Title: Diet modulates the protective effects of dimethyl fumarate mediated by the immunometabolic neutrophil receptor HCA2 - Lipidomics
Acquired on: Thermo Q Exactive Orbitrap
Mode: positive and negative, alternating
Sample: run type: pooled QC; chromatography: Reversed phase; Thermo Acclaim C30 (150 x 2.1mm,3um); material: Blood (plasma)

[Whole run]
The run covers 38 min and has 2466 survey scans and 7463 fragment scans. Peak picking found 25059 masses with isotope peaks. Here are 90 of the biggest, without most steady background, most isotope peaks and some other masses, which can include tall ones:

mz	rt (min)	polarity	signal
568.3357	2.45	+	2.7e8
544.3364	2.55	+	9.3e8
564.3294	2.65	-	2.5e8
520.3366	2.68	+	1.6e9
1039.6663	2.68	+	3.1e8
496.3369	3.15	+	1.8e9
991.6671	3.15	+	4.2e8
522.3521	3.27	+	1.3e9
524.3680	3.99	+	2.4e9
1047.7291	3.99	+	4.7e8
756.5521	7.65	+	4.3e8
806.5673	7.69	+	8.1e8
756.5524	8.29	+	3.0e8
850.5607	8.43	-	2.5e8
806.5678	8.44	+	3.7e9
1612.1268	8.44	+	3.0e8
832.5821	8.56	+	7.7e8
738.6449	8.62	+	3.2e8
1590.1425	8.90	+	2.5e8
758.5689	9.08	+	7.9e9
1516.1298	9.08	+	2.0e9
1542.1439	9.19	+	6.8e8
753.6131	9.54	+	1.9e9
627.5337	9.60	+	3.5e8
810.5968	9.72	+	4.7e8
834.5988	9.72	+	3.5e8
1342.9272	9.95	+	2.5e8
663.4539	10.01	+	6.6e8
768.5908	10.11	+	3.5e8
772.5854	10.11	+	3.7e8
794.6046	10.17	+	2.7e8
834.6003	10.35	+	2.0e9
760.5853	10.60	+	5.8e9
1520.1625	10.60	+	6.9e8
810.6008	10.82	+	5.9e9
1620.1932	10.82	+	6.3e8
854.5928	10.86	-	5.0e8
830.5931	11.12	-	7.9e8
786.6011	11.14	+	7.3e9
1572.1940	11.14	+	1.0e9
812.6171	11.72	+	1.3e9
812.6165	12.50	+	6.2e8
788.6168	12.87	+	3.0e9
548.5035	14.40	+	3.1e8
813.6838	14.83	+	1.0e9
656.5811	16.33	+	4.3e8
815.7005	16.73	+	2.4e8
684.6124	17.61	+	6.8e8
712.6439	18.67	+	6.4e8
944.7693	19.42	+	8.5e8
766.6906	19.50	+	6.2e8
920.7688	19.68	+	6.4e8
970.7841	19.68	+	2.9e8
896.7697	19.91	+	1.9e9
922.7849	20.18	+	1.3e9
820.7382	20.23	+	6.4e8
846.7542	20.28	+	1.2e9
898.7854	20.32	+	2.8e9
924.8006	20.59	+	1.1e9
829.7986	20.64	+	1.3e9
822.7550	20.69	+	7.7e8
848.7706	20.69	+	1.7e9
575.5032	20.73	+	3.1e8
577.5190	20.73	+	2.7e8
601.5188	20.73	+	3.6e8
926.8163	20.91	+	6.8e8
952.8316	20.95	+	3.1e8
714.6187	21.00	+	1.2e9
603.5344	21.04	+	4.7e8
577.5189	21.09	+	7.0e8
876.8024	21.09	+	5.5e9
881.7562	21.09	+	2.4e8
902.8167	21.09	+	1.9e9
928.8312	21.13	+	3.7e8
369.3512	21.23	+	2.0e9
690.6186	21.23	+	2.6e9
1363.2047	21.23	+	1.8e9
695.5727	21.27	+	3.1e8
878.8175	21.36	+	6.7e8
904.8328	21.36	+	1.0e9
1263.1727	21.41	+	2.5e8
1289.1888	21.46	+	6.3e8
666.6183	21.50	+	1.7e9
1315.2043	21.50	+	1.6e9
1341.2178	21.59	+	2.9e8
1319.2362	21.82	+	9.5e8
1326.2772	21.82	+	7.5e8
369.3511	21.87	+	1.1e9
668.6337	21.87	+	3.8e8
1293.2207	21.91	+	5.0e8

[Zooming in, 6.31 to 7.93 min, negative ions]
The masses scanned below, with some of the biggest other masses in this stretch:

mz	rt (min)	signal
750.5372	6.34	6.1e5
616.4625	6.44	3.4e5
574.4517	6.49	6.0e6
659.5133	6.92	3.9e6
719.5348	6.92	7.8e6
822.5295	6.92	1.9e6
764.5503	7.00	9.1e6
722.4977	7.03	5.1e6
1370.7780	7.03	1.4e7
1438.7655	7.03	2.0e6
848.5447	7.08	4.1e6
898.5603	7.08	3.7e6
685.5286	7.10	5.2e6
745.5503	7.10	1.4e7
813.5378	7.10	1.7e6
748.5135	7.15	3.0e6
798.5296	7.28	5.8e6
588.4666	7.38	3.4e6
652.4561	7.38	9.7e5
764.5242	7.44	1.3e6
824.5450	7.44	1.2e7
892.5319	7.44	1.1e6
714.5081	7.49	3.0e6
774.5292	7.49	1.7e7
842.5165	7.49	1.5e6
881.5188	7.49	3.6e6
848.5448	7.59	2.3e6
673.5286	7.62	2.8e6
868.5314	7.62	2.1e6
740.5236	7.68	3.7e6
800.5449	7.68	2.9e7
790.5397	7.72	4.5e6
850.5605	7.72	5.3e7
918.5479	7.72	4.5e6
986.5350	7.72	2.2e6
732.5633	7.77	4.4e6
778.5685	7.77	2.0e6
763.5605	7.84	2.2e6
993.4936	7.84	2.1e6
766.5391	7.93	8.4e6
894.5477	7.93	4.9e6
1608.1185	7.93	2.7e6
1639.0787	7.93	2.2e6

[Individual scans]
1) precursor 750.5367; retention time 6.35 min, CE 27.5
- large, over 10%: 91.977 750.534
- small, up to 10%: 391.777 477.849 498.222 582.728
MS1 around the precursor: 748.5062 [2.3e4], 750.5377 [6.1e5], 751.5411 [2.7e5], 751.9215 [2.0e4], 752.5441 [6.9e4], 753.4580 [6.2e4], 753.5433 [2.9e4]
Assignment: Ion formula probably C39H76NO12-. This ion alone may not settle the call.

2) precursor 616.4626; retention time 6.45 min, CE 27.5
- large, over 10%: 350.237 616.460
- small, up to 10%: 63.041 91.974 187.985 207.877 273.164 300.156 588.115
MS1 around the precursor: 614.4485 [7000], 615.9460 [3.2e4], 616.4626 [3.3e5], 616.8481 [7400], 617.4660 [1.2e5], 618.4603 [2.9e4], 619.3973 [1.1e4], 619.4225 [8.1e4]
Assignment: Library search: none. Candidate ion formulas, none certain: C34H66NO6S-, score 0.10.

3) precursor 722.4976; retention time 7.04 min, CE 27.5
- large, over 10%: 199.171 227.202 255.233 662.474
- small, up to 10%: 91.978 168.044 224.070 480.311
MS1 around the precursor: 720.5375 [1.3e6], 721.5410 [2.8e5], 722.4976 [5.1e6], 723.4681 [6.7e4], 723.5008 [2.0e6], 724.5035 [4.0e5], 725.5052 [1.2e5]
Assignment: Lipid: PC 28:0 (C36H72NO8P, [M+HCOO]-).
Peak formulas, by exact mass: 168.044: C4H11NO4P-; 199.171: C12H23O2-; 227.202: C14H27O2-; 255.233: C16H31O2-; 662.474: C35H69NO8P-

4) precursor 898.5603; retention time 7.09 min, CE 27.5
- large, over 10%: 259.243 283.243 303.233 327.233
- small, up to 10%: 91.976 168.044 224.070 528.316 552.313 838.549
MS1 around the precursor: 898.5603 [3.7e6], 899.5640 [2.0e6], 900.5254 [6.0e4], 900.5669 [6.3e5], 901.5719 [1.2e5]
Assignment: C51H81NO10P-; most likely C50H80NO8P as [M+HCOO]-. No structure assigned. Class: Glycerophospholipids.
Peak formulas, by exact mass: 168.044: C4H11NO4P-; 224.070: C7H15NO5P-; 259.243: C19H31-; 283.243: C21H31-; 303.233: C20H31O2-

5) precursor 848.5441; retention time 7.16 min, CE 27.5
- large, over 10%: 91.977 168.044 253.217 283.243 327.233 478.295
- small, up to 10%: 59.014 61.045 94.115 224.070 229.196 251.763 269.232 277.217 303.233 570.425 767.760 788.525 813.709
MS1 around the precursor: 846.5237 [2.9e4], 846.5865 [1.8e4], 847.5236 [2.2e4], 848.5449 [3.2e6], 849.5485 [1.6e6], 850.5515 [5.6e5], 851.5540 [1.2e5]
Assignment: phosphatidylcholine; PC 16:1_22:6; C46H78NO8P; [M+HCOO]-. Double-bond positions are not determined.
Peak formulas, by exact mass: 168.044: C4H11NO4P-; 224.070: C7H15NO5P-; 229.196: C17H25-; 253.217: C16H29O2-; 277.217: C18H29O2-; 283.243: C21H31-; 303.233: C20H31O2-; 788.525: C45H75NO8P-

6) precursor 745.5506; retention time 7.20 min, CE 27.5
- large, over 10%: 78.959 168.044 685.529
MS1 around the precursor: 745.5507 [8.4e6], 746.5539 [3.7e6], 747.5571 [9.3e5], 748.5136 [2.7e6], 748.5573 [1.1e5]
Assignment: SM 34:2;O2, C39H77N2O6P, [M+HCOO]-; sphingomyelin by its class-specific fragments. Sum composition; the individual chains are not resolved.
Peak formulas, by exact mass: 78.959: O3P-; 168.044: C4H11NO4P-; 685.529: C38H74N2O6P-

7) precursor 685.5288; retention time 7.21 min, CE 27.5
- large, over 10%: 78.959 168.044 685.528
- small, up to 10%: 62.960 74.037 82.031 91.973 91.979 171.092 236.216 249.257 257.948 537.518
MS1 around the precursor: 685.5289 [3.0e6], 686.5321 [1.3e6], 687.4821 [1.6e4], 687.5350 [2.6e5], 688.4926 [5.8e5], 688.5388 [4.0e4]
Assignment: Elutes with scan 6, which has this ion among its fragments, so it may be a piece broken off in the ion source. Without that clue: Lipid SM 33:2;O2 (C38H75N2O6P, [M-H]-); chains and positions are not fixed.
Peak formulas, by exact mass: 78.959: O3P-; 168.044: C4H11NO4P-; 685.528: C38H74N2O6P- precursor

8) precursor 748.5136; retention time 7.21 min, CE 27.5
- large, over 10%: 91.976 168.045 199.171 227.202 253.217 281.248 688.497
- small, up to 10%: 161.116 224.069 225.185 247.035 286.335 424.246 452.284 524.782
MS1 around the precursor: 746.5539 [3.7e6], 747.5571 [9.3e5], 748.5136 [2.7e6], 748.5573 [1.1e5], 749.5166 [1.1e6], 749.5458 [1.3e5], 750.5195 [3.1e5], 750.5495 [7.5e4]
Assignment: Fragments are those of a phosphatidylcholine. Mass fits PC 30:1, C38H74NO8P, as [M+HCOO]-.
Peak formulas, by exact mass: 168.045: C4H11NO4P-; 199.171: C12H23O2-; 227.202: C14H27O2-; 253.217: C16H29O2-; 281.248: C18H33O2-; 424.246: C19H39NO7P-; 688.497: C37H71NO8P-

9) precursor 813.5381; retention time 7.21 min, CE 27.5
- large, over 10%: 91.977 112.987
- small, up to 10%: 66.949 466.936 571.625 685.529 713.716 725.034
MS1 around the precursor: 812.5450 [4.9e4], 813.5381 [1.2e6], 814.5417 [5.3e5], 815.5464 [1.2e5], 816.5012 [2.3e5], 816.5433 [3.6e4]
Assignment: Comes out with scan 6, and together they fit one molecule, C39H77N2O6P, as [M+HCOO]- there and [M+HCOO+HCOONa]- here. So this ion is probably C41H79N2NaO10P-.

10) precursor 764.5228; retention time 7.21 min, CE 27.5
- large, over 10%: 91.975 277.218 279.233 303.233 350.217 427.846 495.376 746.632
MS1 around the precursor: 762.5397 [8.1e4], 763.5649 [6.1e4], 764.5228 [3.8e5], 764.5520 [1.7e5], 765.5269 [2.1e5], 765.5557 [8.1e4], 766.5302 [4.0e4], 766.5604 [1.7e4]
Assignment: C43H75NO8P-; most likely C43H76NO8P as [M-H]-. No structure assigned. Class: Glycerophospholipids.
Peak formulas, by exact mass: 277.218: C18H29O2-; 279.233: C18H31O2-; 303.233: C20H31O2-

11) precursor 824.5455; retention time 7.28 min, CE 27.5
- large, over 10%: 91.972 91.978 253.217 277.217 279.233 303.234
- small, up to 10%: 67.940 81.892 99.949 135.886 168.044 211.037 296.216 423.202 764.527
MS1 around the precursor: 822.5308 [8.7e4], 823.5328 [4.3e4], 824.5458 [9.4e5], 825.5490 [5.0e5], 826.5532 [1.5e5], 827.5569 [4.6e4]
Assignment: PC 36:5, C44H78NO8P, [M+HCOO]-; phosphatidylcholine by its class-specific fragments. Sum composition; the individual chains are not resolved.
Peak formulas, by exact mass: 168.044: C4H11NO4P-; 211.037: C6H12O6P-; 253.217: C16H29O2-; 277.217: C18H29O2-; 279.233: C18H31O2-; 303.234: C20H31O2-; 764.527: C43H75NO8P-

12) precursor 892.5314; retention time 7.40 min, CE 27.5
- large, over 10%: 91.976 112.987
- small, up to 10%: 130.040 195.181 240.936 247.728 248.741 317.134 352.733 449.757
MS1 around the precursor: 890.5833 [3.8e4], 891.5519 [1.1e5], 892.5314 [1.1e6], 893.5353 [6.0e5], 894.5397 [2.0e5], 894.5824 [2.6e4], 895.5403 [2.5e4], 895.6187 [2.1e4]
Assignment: Appears at about the same time as scan 11, and the two masses fit one molecule, C44H78NO8P, as [M+HCOO]- there and [M+HCOO+HCOONa]- here. So this ion is probably C46H80NNaO12P-.

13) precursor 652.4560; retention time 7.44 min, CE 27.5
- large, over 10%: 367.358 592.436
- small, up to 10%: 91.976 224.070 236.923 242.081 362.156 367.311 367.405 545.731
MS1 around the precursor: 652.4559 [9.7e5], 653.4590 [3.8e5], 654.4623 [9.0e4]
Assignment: Fragments are those of a lysophosphatidylcholine. Mass fits LPC 24:0, C32H66NO7P, as [M+HCOO]-. Branching and the place of the chain on the backbone are not determined.
Peak formulas, by exact mass: 224.070: C7H15NO5P-; 367.358: C24H47O2-; 592.436: C31H63NO7P-

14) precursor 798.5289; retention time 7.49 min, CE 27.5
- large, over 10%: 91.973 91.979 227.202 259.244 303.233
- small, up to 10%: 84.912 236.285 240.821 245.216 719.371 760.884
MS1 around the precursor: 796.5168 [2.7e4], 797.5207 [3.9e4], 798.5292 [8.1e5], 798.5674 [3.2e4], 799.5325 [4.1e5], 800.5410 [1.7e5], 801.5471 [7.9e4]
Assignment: Lipid PC 34:4 (C42H76NO8P, [M+HCOO]-); chains and positions are not fixed.
Peak formulas, by exact mass: 227.202: C14H27O2-; 259.244: C19H31-; 303.233: C20H31O2-

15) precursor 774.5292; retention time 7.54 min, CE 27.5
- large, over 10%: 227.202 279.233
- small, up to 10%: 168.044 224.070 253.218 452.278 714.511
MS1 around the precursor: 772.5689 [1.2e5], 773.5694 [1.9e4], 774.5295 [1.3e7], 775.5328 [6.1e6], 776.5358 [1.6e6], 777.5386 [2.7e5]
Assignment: phosphatidylcholine; PC 14:0_18:2; C40H76NO8P; [M+HCOO]-.
Peak formulas, by exact mass: 227.202: C14H27O2-; 253.218: C16H29O2-; 279.233: C18H31O2-; 714.511: C39H73NO8P-

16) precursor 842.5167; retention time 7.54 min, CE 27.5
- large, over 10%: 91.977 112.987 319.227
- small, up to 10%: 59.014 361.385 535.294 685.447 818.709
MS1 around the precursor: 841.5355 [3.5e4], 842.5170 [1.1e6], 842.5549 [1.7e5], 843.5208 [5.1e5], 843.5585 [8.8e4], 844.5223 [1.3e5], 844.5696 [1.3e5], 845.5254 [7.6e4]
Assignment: Elutes with scan 15, and together they fit one molecule, C40H76NO8P, as [M+HCOO]- there and [M+HCOO+HCOONa]- here. That would make the ion C42H78NNaO12P-.
Peak formulas, by exact mass: 59.014: C2H3O2-; 112.987: C2H2NaO4-

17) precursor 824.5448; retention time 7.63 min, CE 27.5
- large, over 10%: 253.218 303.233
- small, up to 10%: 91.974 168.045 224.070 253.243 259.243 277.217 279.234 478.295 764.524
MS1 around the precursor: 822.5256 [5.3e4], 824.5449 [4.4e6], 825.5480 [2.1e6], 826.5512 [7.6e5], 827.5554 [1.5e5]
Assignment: C45H79NO10P-; most likely C44H78NO8P as [M+HCOO]-. No structure assigned. Class: Glycerophospholipids.
Peak formulas, by exact mass: 253.218: C16H29O2-; 259.243: C19H31-; 279.234: C18H31O2-; 303.233: C20H31O2-; 478.295: C23H45NO7P-

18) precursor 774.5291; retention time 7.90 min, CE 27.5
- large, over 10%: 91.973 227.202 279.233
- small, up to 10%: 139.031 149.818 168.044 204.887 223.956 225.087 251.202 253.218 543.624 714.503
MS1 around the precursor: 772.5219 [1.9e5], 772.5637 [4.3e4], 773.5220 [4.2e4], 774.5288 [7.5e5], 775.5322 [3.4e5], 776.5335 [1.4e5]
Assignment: PC 14:0_18:2, C40H76NO8P, [M+HCOO]-; phosphatidylcholine by its class-specific fragments. Chain lengths come from the fragments; sn-positions and double-bond positions are open.
Peak formulas, by exact mass: 168.044: C4H11NO4P-; 227.202: C14H27O2-; 251.202: C16H27O2-; 253.218: C16H29O2-; 279.233: C18H31O2-

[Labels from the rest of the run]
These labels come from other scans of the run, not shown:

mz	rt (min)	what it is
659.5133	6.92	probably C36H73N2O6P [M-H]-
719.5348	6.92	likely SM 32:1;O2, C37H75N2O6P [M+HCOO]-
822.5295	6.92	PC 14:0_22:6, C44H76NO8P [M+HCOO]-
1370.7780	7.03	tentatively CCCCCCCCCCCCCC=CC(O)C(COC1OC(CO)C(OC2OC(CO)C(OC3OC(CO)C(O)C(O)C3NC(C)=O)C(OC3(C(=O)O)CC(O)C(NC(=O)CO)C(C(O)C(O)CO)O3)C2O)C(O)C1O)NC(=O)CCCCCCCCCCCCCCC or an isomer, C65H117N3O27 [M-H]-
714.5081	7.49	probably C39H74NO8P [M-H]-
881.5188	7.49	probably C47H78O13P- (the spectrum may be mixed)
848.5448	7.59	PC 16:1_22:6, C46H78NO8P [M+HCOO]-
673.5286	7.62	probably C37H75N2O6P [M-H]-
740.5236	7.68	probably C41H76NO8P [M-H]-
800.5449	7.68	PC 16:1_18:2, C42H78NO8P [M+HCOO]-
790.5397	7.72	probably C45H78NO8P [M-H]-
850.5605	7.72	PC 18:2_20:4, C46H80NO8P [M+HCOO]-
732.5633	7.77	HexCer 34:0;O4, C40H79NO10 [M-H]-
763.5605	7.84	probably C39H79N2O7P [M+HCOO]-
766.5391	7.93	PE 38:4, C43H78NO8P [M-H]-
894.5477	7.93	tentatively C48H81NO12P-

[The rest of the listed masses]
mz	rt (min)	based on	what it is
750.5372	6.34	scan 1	tentatively C39H76NO12-
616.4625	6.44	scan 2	not assigned
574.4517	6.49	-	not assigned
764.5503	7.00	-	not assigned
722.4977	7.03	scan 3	PC 28:0, C36H72NO8P [M+HCOO]-
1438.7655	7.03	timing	probably [M-H+HCOONa]- of the molecule that gives 1370.7780 (C65H117N3O27)
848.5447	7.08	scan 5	PC 16:1_22:6, C46H78NO8P [M+HCOO]-
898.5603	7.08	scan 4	probably C50H80NO8P [M+HCOO]-
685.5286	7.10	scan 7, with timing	SM 33:2;O2, C38H75N2O6P [M-H]-, though it may just be an in-source fragment of the molecule that gives 745.5503 (SM 34:2;O2)
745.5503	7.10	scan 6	SM 34:2;O2, C39H77N2O6P [M+HCOO]-
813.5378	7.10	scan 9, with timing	probably [M+HCOO+HCOONa]- of the molecule that gives 745.5503 (SM 34:2;O2)
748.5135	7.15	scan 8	PC 30:1, C38H74NO8P [M+HCOO]-
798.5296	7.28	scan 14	PC 34:4, C42H76NO8P [M+HCOO]-
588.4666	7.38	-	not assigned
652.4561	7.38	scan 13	LPC 24:0, C32H66NO7P [M+HCOO]-
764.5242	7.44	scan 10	probably C43H76NO8P [M-H]-
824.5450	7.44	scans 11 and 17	PC 36:5, C44H78NO8P [M+HCOO]-
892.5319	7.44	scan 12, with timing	probably [M+HCOO+HCOONa]- of the molecule that gives 824.5450 (PC 36:5)
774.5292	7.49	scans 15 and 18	PC 14:0_18:2, C40H76NO8P [M+HCOO]-
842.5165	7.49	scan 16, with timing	probably [M+HCOO+HCOONa]- of the molecule that gives 774.5292 (PC 14:0_18:2)
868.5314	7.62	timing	probably [M+HCOO+HCOONa]- of the molecule that gives 800.5449 (PC 16:1_18:2)
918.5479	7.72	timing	probably [M+HCOO+HCOONa]- of the molecule that gives 850.5605 (PC 18:2_20:4)
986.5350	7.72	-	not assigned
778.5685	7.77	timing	probably [M+HCOO]- of the molecule that gives 732.5633 (HexCer 34:0;O4)
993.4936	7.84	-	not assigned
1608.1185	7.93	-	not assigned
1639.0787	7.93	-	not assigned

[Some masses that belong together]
- At 7.03 min, 2 masses probably come from one molecule, tentatively CCCCCCCCCCCCCC=CC(O)C(COC1OC(CO)C(OC2OC(CO)C(OC3OC(CO)C(O)C(O)C3NC(C)=O)C(OC3(C(=O)O)CC(O)C(NC(=O)CO)C(C(O)C(O)CO)O3)C2O)C(O)C1O)NC(=O)CCCCCCCCCCCCCCC or an isomer (C65H117N3O27): 1370.7780 [M-H]- and 1438.7655 [M-H+HCOONa]-.
- At 7.10 min, 2 masses probably come from one molecule, SM 34:2;O2 (C39H77N2O6P): 745.5503 [M+HCOO]- and 813.5378 [M+HCOO+HCOONa]-.
- At 7.44 min, 2 masses probably come from one molecule, PC 36:5 (C44H78NO8P): 824.5450 [M+HCOO]- and 892.5319 [M+HCOO+HCOONa]-.
- At 7.49 min, 2 masses probably come from one molecule, PC 14:0_18:2 (C40H76NO8P): 774.5292 [M+HCOO]- and 842.5165 [M+HCOO+HCOONa]-.
- At 7.68 min, 2 masses probably come from one molecule, PC 16:1_18:2 (C42H78NO8P): 800.5449 [M+HCOO]- and 868.5314 [M+HCOO+HCOONa]-.
- At 7.72 min, 2 masses probably come from one molecule, PC 18:2_20:4 (C46H80NO8P): 850.5605 [M+HCOO]- and 918.5479 [M+HCOO+HCOONa]-.
- At 7.77 min, 2 masses probably come from one molecule, HexCer 34:0;O4 (C40H79NO10): 732.5633 [M-H]- and 778.5685 [M+HCOO]-.